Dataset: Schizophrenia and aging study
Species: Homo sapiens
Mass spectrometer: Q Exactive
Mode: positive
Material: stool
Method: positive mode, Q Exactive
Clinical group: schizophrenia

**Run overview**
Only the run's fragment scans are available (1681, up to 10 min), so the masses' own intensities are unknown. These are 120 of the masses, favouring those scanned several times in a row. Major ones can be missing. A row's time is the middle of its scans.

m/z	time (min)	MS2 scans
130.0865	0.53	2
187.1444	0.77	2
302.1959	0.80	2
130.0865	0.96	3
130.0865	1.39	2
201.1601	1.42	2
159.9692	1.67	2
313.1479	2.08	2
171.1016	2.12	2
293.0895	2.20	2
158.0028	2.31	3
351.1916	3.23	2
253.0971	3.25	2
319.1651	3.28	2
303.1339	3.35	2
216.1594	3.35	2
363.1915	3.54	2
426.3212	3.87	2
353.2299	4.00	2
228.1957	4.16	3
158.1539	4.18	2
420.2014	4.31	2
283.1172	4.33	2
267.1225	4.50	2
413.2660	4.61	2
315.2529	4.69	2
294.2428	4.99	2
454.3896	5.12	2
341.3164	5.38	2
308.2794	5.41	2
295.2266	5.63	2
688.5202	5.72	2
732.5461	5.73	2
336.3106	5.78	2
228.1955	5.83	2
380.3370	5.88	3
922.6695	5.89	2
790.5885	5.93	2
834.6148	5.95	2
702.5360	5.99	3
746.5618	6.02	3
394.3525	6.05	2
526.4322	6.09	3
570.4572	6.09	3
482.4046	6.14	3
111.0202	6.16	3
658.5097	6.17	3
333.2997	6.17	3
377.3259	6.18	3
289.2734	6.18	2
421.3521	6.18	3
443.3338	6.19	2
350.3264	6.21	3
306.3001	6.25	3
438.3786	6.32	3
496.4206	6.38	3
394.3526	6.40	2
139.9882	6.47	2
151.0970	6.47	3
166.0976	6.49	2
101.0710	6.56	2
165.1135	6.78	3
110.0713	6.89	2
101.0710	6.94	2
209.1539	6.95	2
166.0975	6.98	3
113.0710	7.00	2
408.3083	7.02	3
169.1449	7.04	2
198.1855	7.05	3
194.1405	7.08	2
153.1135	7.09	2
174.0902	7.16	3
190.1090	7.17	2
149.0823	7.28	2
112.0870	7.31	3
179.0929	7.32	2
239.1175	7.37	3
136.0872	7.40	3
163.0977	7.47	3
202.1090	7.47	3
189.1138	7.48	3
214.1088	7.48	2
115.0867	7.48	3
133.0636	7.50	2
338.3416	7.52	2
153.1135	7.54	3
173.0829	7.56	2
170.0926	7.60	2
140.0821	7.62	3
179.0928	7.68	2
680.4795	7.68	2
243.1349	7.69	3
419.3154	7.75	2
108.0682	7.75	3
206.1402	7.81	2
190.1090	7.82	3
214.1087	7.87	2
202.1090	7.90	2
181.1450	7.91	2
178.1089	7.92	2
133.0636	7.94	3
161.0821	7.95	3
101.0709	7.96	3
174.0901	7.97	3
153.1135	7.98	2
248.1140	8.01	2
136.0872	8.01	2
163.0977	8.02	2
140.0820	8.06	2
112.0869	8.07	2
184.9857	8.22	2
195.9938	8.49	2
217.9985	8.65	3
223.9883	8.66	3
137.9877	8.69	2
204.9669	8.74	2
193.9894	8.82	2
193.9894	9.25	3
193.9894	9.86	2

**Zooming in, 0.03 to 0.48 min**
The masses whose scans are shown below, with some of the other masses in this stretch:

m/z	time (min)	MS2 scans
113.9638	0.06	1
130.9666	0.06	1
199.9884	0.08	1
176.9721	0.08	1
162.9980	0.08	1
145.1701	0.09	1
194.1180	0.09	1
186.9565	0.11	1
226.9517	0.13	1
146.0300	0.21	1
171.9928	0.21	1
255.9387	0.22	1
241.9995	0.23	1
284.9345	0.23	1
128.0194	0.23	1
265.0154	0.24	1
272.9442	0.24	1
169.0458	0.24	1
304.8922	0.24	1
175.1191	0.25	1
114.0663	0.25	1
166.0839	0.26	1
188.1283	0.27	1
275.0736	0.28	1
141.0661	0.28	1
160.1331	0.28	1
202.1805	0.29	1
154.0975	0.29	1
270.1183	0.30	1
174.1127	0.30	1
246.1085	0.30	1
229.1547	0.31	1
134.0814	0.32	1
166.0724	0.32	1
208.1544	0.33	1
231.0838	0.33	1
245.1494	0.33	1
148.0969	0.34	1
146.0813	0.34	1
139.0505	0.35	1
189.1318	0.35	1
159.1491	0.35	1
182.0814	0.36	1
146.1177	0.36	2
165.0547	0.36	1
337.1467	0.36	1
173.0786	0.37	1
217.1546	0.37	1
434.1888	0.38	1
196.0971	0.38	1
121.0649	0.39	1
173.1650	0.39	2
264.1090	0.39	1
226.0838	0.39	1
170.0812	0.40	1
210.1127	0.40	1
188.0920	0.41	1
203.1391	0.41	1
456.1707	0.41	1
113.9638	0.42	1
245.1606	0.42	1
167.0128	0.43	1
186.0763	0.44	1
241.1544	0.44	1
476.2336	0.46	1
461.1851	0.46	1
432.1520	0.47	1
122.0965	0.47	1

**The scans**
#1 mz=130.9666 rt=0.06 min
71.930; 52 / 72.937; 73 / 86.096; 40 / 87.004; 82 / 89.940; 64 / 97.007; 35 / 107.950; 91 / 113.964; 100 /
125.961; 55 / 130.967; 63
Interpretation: Probably not a sample metabolite as such: iron adduct ion, FeC2H5NO2+. Confidence 0.97.

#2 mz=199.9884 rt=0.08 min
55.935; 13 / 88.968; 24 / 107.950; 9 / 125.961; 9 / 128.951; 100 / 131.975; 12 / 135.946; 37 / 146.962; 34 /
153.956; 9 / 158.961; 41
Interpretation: Reads as inorganic or metal-containing ion. Confidence 0.80.

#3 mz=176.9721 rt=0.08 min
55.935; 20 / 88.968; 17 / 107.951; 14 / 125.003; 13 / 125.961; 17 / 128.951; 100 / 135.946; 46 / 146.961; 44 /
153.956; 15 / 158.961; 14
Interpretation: Reads as inorganic or metal-containing ion. Confidence 0.80.

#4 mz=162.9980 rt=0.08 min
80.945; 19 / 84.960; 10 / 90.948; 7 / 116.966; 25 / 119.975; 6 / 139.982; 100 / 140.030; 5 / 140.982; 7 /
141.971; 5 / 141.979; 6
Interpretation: Reads as inorganic or metal-containing ion. Confidence 0.80.

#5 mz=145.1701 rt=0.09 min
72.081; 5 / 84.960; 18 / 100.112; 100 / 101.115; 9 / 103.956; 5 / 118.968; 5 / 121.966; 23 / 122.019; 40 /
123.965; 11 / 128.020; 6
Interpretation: Ion C8H21N2+, likely [M+H]+ of C8H20N2; structure open. Confidence 0.92.
Assigned peaks: 100.112 C6H14N+ (C2H7N lost) | 72.081 C4H10N+ (C4H11N lost)

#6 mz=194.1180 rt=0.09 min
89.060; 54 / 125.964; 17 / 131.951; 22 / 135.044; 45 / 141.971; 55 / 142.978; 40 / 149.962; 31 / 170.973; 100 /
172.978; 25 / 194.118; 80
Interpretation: Best ion formula, uncertain: C11H16NO2+. This scan alone may not settle the call. Much of the strong signal is not assigned to this ion.

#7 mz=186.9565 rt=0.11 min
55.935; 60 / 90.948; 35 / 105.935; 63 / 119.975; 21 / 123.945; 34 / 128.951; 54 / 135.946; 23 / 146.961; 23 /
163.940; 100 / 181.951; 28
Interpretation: Reads as inorganic or metal-containing ion. Confidence 0.80.

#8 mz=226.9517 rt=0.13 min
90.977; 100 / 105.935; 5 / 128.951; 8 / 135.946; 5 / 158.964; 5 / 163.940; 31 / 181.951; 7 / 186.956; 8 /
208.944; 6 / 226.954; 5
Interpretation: Reads as salt cluster ion. Confidence 0.80.

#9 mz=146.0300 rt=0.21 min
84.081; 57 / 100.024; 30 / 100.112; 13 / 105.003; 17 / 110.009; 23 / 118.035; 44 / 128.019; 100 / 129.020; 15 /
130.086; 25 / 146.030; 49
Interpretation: Probably not a sample metabolite as such: magnesium adduct ion, MgC3H8NO4+. Confidence 0.67.

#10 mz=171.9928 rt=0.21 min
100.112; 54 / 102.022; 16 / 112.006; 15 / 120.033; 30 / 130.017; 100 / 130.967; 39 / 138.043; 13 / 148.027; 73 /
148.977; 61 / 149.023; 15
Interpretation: Reads as inorganic or metal-containing ion. This scan alone may not settle the call. Confidence 0.78.

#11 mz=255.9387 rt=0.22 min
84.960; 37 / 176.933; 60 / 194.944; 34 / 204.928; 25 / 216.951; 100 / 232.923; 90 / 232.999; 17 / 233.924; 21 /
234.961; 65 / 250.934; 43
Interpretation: Reads as inorganic or metal-containing ion. Confidence 0.80.

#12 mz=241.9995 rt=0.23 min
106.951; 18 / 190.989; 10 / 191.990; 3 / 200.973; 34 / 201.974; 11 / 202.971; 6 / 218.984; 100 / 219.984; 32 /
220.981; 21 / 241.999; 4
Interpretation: Reads as inorganic or metal-containing ion. Confidence 0.80.

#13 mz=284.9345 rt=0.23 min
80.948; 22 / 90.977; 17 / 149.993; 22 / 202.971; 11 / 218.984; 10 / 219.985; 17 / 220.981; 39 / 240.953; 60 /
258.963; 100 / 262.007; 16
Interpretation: Reads as inorganic or metal-containing ion. Confidence 0.80.

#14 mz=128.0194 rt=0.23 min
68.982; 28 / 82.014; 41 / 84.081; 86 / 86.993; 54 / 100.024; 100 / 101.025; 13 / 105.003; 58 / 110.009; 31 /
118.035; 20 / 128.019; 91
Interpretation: Probably not a sample metabolite as such: magnesium adduct ion, MgC3H6NO3+. Confidence 0.73.

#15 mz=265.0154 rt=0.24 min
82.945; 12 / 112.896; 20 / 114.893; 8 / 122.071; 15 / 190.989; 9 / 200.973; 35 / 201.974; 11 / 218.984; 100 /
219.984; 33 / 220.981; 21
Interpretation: Reads as inorganic or metal-containing ion. Confidence 0.80.

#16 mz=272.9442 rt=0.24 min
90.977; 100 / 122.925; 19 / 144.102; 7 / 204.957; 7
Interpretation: Reads as inorganic or metal-containing ion. Confidence 0.80.

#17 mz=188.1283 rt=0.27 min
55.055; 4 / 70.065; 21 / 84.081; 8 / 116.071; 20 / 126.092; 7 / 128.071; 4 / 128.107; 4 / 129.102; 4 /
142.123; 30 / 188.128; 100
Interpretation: Ion C9H18NO3+, likely [M+H]+ of C9H17NO3; structure open. Confidence 0.73.
Assigned peaks: 188.128 C9H18NO3+ (precursor) | 142.123 C8H16NO+ (CH2O2 lost) | 128.107 C7H14NO+ (C2H4O2 lost) | 128.071 C6H10NO2+ (C3H8O lost) | 126.092 C7H12NO+ (C2H6O2 lost) | 116.071 C5H10NO2+ (C4H8O lost) | 84.081 C5H10N+ | 70.065 C4H8N+ | 55.055 C4H7+

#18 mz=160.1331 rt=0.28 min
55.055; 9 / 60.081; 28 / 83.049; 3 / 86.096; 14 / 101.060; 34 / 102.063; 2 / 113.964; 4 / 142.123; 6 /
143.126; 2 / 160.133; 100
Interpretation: The ion is C8H18NO2+. Confidence 1.00.
Assigned peaks: 160.133 C8H18NO2+ (precursor) | 142.123 C8H16NO+ (H2O lost) | 101.060 C5H9O2+ (C3H9N lost) | 86.096 C5H12N+ (C3H6O2 lost) | 83.049 C5H7O+ | 60.081 C3H10N+ | 55.055 C4H7+

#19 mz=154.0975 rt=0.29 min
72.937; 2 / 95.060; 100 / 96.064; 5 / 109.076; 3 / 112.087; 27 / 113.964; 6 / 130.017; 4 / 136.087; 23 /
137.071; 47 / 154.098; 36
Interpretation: C7H11N3O, seen as [M+H]+; assigned to N-Acetylhistamine, CC(=O)NCCc1c[nH]cn1. Confidence 0.92.
Possible structures for C7H11N3O [M+H]+ (probability): N-Acetylhistamine, CC(=O)NCCc1c[nH]cn1 (0.92) | none of these (0.08)
Assigned peaks: 154.098 C7H12N3O+ (precursor) | 137.071 C7H9N2O+ (NH3 lost) | 136.087 C7H10N3+ (H2O lost) | 112.087 C5H10N3+ (C2H2O lost) | 95.060 C5H7N2+ (*CCc1c[nH]cn1)

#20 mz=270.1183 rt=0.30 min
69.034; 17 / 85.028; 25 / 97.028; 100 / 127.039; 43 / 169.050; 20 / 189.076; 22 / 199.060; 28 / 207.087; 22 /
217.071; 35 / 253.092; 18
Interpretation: Ion C9H20NO8+, likely [M+NH4]+ of C9H16O8; structure open. Confidence 0.99.
Assigned peaks: 253.092 C9H17O8+ (NH3 lost) | 217.071 C9H13O6+ (2 H2O + NH3 lost) | 207.087 C8H15O6+ (CH5NO2 lost) | 199.060 C9H11O5+ | 189.076 C8H13O5+ | 169.050 C8H9O4+ | 127.039 C6H7O3+ | 97.028 C5H5O2+ | 85.028 C4H5O2+ | 69.034 C4H5O+

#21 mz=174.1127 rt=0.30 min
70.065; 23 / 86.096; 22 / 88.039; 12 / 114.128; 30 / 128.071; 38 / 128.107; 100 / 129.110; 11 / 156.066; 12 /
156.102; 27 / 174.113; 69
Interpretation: Ion C8H16NO3+, likely [M+H]+ of C8H15NO3; structure open. Confidence 0.86.
Assigned peaks: 174.113 C8H16NO3+ (precursor) | 156.102 C8H14NO2+ (H2O lost) | 128.107 C7H14NO+ (CH2O2 lost) | 128.071 C6H10NO2+ (C2H6O lost) | 88.039 C3H6NO2+ (C5H10O lost) | 86.096 C5H12N+ (C3H4O3 lost) | 70.065 C4H8N+

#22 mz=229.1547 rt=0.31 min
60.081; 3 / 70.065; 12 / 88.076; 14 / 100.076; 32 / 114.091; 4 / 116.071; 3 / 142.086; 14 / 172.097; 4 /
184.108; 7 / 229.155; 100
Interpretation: The ion is C11H21N2O3+. Confidence 0.97.
Assigned peaks: 229.155 C11H21N2O3+ (precursor) | 172.097 C8H14NO3+ (C3H7N lost) | 142.086 C7H12NO2+ (C4H9NO lost) | 116.071 C5H10NO2+ | 114.091 C6H12NO+ | 100.076 C5H10NO+ | 88.076 C4H10NO+ | 70.065 C4H8N+ | 60.081 C3H10N+

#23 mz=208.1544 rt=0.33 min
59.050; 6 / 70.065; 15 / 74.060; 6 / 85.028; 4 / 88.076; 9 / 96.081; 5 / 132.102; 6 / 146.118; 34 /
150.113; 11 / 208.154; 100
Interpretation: The ion is C9H22NO4+. Confidence 1.00.
Possible structures for C9H22NO4 [M]+ (probability): tris(2-hydroxyethyl)-(2-hydroxypropyl)azanium, CC(O)C[N+](CCO)(CCO)CCO (0.19) | none of these (0.81)
Assigned peaks: 208.154 C9H22NO4+ (precursor) | 150.113 C6H16NO3+ (C3H6O lost) | 146.118 C7H16NO2+ (C2H6O2 lost) | 132.102 C6H14NO2+ (C3H8O2 lost) | 96.081 C6H10N+ | 88.076 C4H10NO+ | 85.028 C4H5O2+ | 74.060 C3H8NO+ | 70.065 C4H8N+ | 59.050 C3H7O+

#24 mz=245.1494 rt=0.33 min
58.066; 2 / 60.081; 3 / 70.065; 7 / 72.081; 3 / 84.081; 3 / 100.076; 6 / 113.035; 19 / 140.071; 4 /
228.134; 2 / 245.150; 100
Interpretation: The ion is C11H21N2O4+. Confidence 0.98.
Assigned peaks: 245.150 C11H21N2O4+ (precursor) | 140.071 C7H10NO2+ | 113.035 C4H5N2O2+ | 100.076 C5H10NO+ | 84.081 C5H10N+ | 72.081 C4H10N+ | 70.065 C4H8N+ | 60.081 C3H10N+ | 58.066 C3H8N+

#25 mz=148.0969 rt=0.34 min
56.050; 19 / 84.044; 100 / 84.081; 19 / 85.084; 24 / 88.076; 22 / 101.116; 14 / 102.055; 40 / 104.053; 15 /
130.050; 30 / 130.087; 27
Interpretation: The ion is C6H14NO3+. Confidence 1.00. Class: Carboxylic acids and derivatives.
Assigned peaks: 130.087 C6H12NO2+ (H2O lost) | 102.055 C4H8NO2+ (C2H6O lost) | 88.076 C4H10NO+ (C2H4O2 lost) | 84.081 C5H10N+ (CH2O2 + H2O lost) | 84.044 C4H6NO+ | 56.050 C3H6N+ (C3H8O3 lost)

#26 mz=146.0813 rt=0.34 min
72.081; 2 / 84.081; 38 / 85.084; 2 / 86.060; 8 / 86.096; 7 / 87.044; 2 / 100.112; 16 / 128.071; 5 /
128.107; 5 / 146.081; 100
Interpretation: The ion is C6H12NO3+. Confidence 1.00.
Assigned peaks: 146.081 C6H12NO3+ (precursor) | 128.071 C6H10NO2+ (H2O lost) | 87.044 C4H7O2+ (C2H5NO lost) | 86.060 C4H8NO+ (C2H4O2 lost) | 84.081 C5H10N+ (CH2O3 lost) | 72.081 C4H10N+ (C2H2O3 lost)

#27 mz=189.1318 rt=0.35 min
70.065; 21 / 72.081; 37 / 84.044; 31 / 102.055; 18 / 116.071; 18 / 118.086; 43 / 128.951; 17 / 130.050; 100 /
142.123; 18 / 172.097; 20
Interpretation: Unknown.

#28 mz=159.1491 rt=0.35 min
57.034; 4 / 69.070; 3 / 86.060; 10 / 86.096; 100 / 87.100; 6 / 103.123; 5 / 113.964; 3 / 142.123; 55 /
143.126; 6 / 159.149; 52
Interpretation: Neutral formula C8H18N2O ([M+H]+); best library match C3:0 Cadaverine, SMILES C(CCCCN)NC(=O)CC.
Assigned peaks: 159.149 C8H19N2O+ (precursor) | 142.123 C8H16NO+ (NH3 lost) | 103.123 C5H15N2+ (*NCCCCCN) | 86.096 C5H12N+ (*CCCCCN) | 86.060 C4H8NO+ (*CNC(=O)CC) | 69.070 C5H9+ (C3H10N2O lost) | 57.034 C3H5O+

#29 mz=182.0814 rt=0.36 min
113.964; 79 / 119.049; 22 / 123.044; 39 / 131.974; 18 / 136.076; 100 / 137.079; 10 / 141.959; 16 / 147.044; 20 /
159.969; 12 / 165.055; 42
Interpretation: C9H11NO3, seen as [M+H]+; assigned to Tyrosine, NC(Cc1ccc(O)cc1)C(=O)O. Confidence 0.95.
Possible structures for C9H11NO3 [M+H]+ (probability): Tyrosine, NC(Cc1ccc(O)cc1)C(=O)O (0.95) | none of these (0.05)
Assigned peaks: 165.055 C9H9O3+ (NH3 lost) | 147.044 C9H7O2+ (H2O + NH3 lost) | 136.076 C8H10NO+ tyrosine immonium | 123.044 C7H7O2+ (C2H5NO lost) | 119.049 C8H7O+ (CH5NO2 lost)

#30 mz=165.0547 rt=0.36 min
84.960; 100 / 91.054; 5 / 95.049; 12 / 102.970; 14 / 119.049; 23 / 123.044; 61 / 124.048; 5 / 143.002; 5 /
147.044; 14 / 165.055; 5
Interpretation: Elutes with scan 29, and together they fit one molecule, C9H11NO3, as [M+H]+ there and [M+H-NH3]+ here. So this ion is probably C9H9O3+.

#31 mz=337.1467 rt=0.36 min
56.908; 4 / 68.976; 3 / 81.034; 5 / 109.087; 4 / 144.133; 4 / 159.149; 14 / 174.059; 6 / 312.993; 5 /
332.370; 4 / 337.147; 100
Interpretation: Best ion formula, uncertain: C12H26NaO9+. Another ion of the same compound would help confirm this.

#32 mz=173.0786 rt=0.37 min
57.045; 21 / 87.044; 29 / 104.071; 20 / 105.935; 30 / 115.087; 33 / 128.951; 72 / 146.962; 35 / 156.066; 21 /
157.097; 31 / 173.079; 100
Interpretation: Reads as inorganic or metal-containing ion. This scan alone may not settle the call. Confidence 0.78.

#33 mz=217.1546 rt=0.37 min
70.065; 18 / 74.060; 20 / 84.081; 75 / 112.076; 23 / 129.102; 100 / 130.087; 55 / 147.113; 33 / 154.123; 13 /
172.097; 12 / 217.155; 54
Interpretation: Tentative: Lys-C4:0 (C10H20N2O3, [M+H]+), C(=O)(CCC)NC(CCCCN)C(=O)O, or a close isomer. Ambiguous: C4:0 N-Acyl Lysine (CCCC(=O)NCCCCC(N)C(=O)O) fits too.
Assigned peaks: 217.155 C10H21N2O3+ (precursor) | 154.123 C9H16NO+ (CH5NO2 lost) | 147.113 C6H15N2O2+ (C4H6O lost) | 130.087 C6H12NO2+ (C4H9NO lost) | 129.102 C6H13N2O+ (C4H8O2 lost) | 112.076 C6H10NO+ | 84.081 C5H10N+ | 74.060 C3H8NO+ | 70.065 C4H8N+

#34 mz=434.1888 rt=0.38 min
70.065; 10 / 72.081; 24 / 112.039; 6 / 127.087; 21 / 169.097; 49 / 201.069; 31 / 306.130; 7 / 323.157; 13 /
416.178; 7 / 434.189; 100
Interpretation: Ion C17H32N5O4S2+, likely [M+H]+ of C17H31N5O4S2; structure open. Confidence 0.87.
Assigned peaks: 434.189 C17H32N5O4S2+ (precursor) | 416.178 C17H30N5O3S2+ (H2O lost) | 323.157 C12H27N4O2S2+ | 306.130 C12H24N3O2S2+ | 169.097 C8H13N2O2+ | 127.087 C6H11N2O+ | 112.039 C5H6NO2+ | 72.081 C4H10N+ | 70.065 C4H8N+

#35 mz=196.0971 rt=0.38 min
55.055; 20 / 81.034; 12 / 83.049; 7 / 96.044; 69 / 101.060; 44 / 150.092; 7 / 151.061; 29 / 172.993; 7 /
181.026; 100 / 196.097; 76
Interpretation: Ion C10H14NO3+, likely [M+H]+ of C10H13NO3; structure open. This scan alone may not settle the call. Confidence 0.70.
Assigned peaks: 196.097 C10H14NO3+ (precursor) | 150.092 C9H12NO+ (CH2O2 lost) | 101.060 C5H9O2+ (C5H5NO lost) | 96.044 C5H6NO+ | 83.049 C5H7O+ | 81.034 C5H5O+ | 55.055 C4H7+

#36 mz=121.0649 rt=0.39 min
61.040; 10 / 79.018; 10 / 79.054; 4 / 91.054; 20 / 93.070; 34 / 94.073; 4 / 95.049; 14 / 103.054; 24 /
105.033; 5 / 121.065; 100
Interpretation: The ion is C8H9O+. Confidence 1.00.
Assigned peaks: 121.065 C8H9O+ (precursor) | 105.033 C7H5O+ (CH4 lost) | 103.054 C8H7+ (H2O lost) | 95.049 C6H7O+ (C2H2 lost) | 93.070 C7H9+ (CO lost) | 91.054 C7H7+ (CH2O lost) | 79.054 C6H7+ (C2H2O lost) | 79.018 C5H3O+ (C3H6 lost)

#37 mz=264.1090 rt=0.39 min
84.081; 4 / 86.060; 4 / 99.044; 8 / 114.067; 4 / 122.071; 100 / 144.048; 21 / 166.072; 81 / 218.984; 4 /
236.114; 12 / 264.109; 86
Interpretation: Ion C11H14N5O3+, likely [M+H]+ of C11H13N5O3; structure open. This scan alone may not settle the call. Confidence 0.81.
Assigned peaks: 264.109 C11H14N5O3+ (precursor) | 236.114 C10H14N5O2+ (CO lost) | 166.072 C6H8N5O+ (C5H6O2 lost) | 122.071 C6H8N3+ | 114.067 C4H8N3O+ | 99.044 C5H7O2+ | 86.060 C4H8NO+ | 84.081 C5H10N+

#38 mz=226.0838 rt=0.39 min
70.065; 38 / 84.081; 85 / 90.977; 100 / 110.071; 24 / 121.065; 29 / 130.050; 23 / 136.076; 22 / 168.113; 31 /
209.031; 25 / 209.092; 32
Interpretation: Best ion formula, uncertain: C9H17KNO3+. Another ion of the same compound would help confirm this.

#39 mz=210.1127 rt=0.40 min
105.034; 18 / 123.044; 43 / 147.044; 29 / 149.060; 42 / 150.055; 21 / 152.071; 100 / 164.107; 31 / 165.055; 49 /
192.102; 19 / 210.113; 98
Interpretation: Ion C11H16NO3+, likely [M+H]+ of C11H15NO3; structure open. Confidence 0.93.
Assigned peaks: 210.113 C11H16NO3+ (precursor) | 192.102 C11H14NO2+ (H2O lost) | 165.055 C9H9O3+ (C2H7N lost) | 164.107 C10H14NO+ (CH2O2 lost) | 152.071 C8H10NO2+ (C3H6O lost) | 150.055 C8H8NO2+ (C3H8O lost) | 149.060 C9H9O2+ (C2H7NO lost) | 147.044 C9H7O2+ | 123.044 C7H7O2+ (C4H9NO lost) | 105.034 C7H5O+

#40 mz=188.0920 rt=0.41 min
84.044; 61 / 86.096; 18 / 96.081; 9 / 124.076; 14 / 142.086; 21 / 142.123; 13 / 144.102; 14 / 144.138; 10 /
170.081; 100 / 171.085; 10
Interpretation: The ion is C8H14NO4+. Confidence 0.98.
Assigned peaks: 170.081 C8H12NO3+ (H2O lost) | 144.102 C7H14NO2+ (CO2 lost) | 142.086 C7H12NO2+ (CH2O2 lost) | 124.076 C7H10NO+ (CH2O2 + H2O lost) | 96.081 C6H10N+ (C2H4O4 lost) | 86.096 C5H12N+ | 84.044 C4H6NO+

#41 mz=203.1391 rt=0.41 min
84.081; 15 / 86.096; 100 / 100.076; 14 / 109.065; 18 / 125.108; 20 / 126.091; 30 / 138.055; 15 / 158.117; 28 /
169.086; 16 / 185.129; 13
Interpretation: Best ion formula, uncertain: C9H19N2O3+. Confidence 0.89.
Assigned peaks: 185.129 C9H17N2O2+ (H2O lost) | 158.117 C8H16NO2+ (CH3NO lost) | 126.091 C7H12NO+ (C2H7NO2 lost) | 125.108 C7H13N2+ (C2H6O3 lost) | 109.065 C7H9O+ | 100.076 C5H10NO+ | 86.096 C5H12N+ | 84.081 C5H10N+

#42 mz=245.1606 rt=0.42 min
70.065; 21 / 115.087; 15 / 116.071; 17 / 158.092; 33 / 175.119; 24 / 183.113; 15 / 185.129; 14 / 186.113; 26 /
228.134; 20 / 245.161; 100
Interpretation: [M+H]+, C10H20N4O3, CCCC(=O)NC(CCCN=C(N)N)C(=O)O, C4:0 N-Acyl Arginine [level 2].
Assigned peaks: 245.161 C10H21N4O3+ (precursor) | 228.134 C10H18N3O3+ (NH3 lost) | 186.113 C9H16NO3+ (*CCCC(NC(=O)CCC)C(=O)O) | 185.129 C9H17N2O2+ (CH4N2O lost) | 175.119 C6H15N4O2+ (*NC(CCCN=C(N)N)C(=O)O) | 158.092 C6H12N3O2+ (*C(CCCN=C(N)N)C(=O)O) | 116.071 C5H10NO2+ | 115.087 C5H11N2O+ | 70.065 C4H8N+

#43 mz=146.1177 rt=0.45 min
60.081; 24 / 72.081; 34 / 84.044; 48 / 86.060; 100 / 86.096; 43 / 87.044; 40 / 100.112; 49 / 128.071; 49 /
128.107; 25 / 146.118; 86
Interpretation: The ion is C7H16NO2+. Confidence 1.00.
Assigned peaks: 146.118 C7H16NO2+ (precursor) | 128.107 C7H14NO+ (H2O lost) | 100.112 C6H14N+ (CH2O2 lost) | 87.044 C4H7O2+ (C3H9N lost) | 86.096 C5H12N+ (C2H4O2 lost) | 86.060 C4H8NO+ (C3H8O lost) | 84.044 C4H6NO+ | 72.081 C4H10N+ (C3H6O2 lost) | 60.081 C3H10N+ (C4H6O2 lost)

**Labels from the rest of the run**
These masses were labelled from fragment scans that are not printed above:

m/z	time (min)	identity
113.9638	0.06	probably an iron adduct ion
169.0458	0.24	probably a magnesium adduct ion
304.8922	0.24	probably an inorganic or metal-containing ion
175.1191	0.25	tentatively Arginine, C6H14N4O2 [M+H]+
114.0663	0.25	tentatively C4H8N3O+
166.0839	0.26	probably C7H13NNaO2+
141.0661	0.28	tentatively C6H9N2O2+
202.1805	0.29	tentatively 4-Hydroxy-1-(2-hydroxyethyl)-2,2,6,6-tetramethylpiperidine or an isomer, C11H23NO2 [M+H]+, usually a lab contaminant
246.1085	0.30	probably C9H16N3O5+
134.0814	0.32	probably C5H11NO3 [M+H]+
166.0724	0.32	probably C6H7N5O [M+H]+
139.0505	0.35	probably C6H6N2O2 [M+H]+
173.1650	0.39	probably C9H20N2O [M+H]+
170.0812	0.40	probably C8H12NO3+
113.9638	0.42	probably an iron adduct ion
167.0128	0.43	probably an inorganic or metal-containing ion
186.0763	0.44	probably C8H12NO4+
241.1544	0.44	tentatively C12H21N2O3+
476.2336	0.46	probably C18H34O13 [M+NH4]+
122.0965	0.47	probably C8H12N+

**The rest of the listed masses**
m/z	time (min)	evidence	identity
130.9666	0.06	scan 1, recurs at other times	probably an iron adduct ion (perhaps background, or a peak's tail)
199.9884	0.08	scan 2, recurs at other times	probably an inorganic or metal-containing ion (perhaps background, or a peak's tail)
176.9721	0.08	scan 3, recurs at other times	probably an inorganic or metal-containing ion (perhaps background, or a peak's tail)
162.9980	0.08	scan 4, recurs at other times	probably an inorganic or metal-containing ion (perhaps background, or a peak's tail)
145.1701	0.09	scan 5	probably C8H20N2 [M+H]+
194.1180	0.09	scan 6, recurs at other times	tentatively C11H16NO2+ (the spectrum may be mixed) (perhaps background, or a peak's tail)
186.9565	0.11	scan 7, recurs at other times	probably an inorganic or metal-containing ion (perhaps background, or a peak's tail)
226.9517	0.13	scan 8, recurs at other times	probably a salt cluster ion (perhaps background, or a peak's tail)
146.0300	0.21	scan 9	probably a magnesium adduct ion
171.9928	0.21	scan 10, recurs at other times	probably an inorganic or metal-containing ion (perhaps background, or a peak's tail)
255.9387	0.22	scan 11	probably an inorganic or metal-containing ion
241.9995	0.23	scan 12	probably an inorganic or metal-containing ion
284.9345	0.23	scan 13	probably an inorganic or metal-containing ion
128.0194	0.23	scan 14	probably a magnesium adduct ion
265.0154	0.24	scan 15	probably an inorganic or metal-containing ion
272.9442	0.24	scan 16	probably an inorganic or metal-containing ion
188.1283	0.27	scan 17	probably C9H17NO3 [M+H]+
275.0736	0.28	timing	probably [M+Na]+ of the molecule that gives 270.1183 (C9H16O8)
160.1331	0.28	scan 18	C8H18NO2+
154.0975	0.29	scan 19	N-Acetylhistamine, C7H11N3O [M+H]+
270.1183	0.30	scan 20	probably C9H16O8 [M+NH4]+
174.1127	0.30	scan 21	probably C8H15NO3 [M+H]+
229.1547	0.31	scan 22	C11H21N2O3+
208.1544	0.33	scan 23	C9H22NO4+
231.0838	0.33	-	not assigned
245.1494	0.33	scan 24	C11H21N2O4+
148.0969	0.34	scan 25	C6H14NO3+
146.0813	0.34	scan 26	C6H12NO3+
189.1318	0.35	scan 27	not assigned
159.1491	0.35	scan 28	putatively C3:0 Cadaverine, C8H18N2O [M+H]+
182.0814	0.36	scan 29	Tyrosine, C9H11NO3 [M+H]+
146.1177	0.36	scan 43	C7H16NO2+
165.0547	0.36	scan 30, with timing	probably [M+H-NH3]+ of the molecule that gives 182.0814 (Tyrosine)
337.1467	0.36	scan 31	tentatively C12H26NaO9+
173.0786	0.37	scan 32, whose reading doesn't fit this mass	not assigned
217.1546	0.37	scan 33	tentatively Lys-C4:0 or an isomer, C10H20N2O3 [M+H]+
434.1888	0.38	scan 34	probably C17H31N5O4S2 [M+H]+
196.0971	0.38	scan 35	probably C10H13NO3 [M+H]+
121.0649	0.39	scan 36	C8H9O+
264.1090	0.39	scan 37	probably C11H13N5O3 [M+H]+
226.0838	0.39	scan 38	tentatively C9H17KNO3+
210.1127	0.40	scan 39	probably C11H15NO3 [M+H]+
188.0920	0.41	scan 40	C8H14NO4+
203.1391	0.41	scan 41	tentatively C9H19N2O3+
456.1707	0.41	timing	probably [M+Na]+ of the molecule that gives 434.1888 (C17H31N5O4S2)
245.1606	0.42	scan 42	putatively C4:0 N-Acyl Arginine, C10H20N4O3 [M+H]+
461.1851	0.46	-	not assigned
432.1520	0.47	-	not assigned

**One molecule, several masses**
- At 0.30 min, 2 masses probably come from one molecule, C9H16O8: 270.1183 [M+NH4]+ and 275.0736 [M+Na]+.
- At 0.36 min, 2 masses probably come from one molecule, Tyrosine (C9H11NO3): 182.0814 [M+H]+ and 165.0547 [M+H-NH3]+.
- At 0.38 min, 2 masses probably come from one molecule, C17H31N5O4S2: 434.1888 [M+H]+ and 456.1707 [M+Na]+.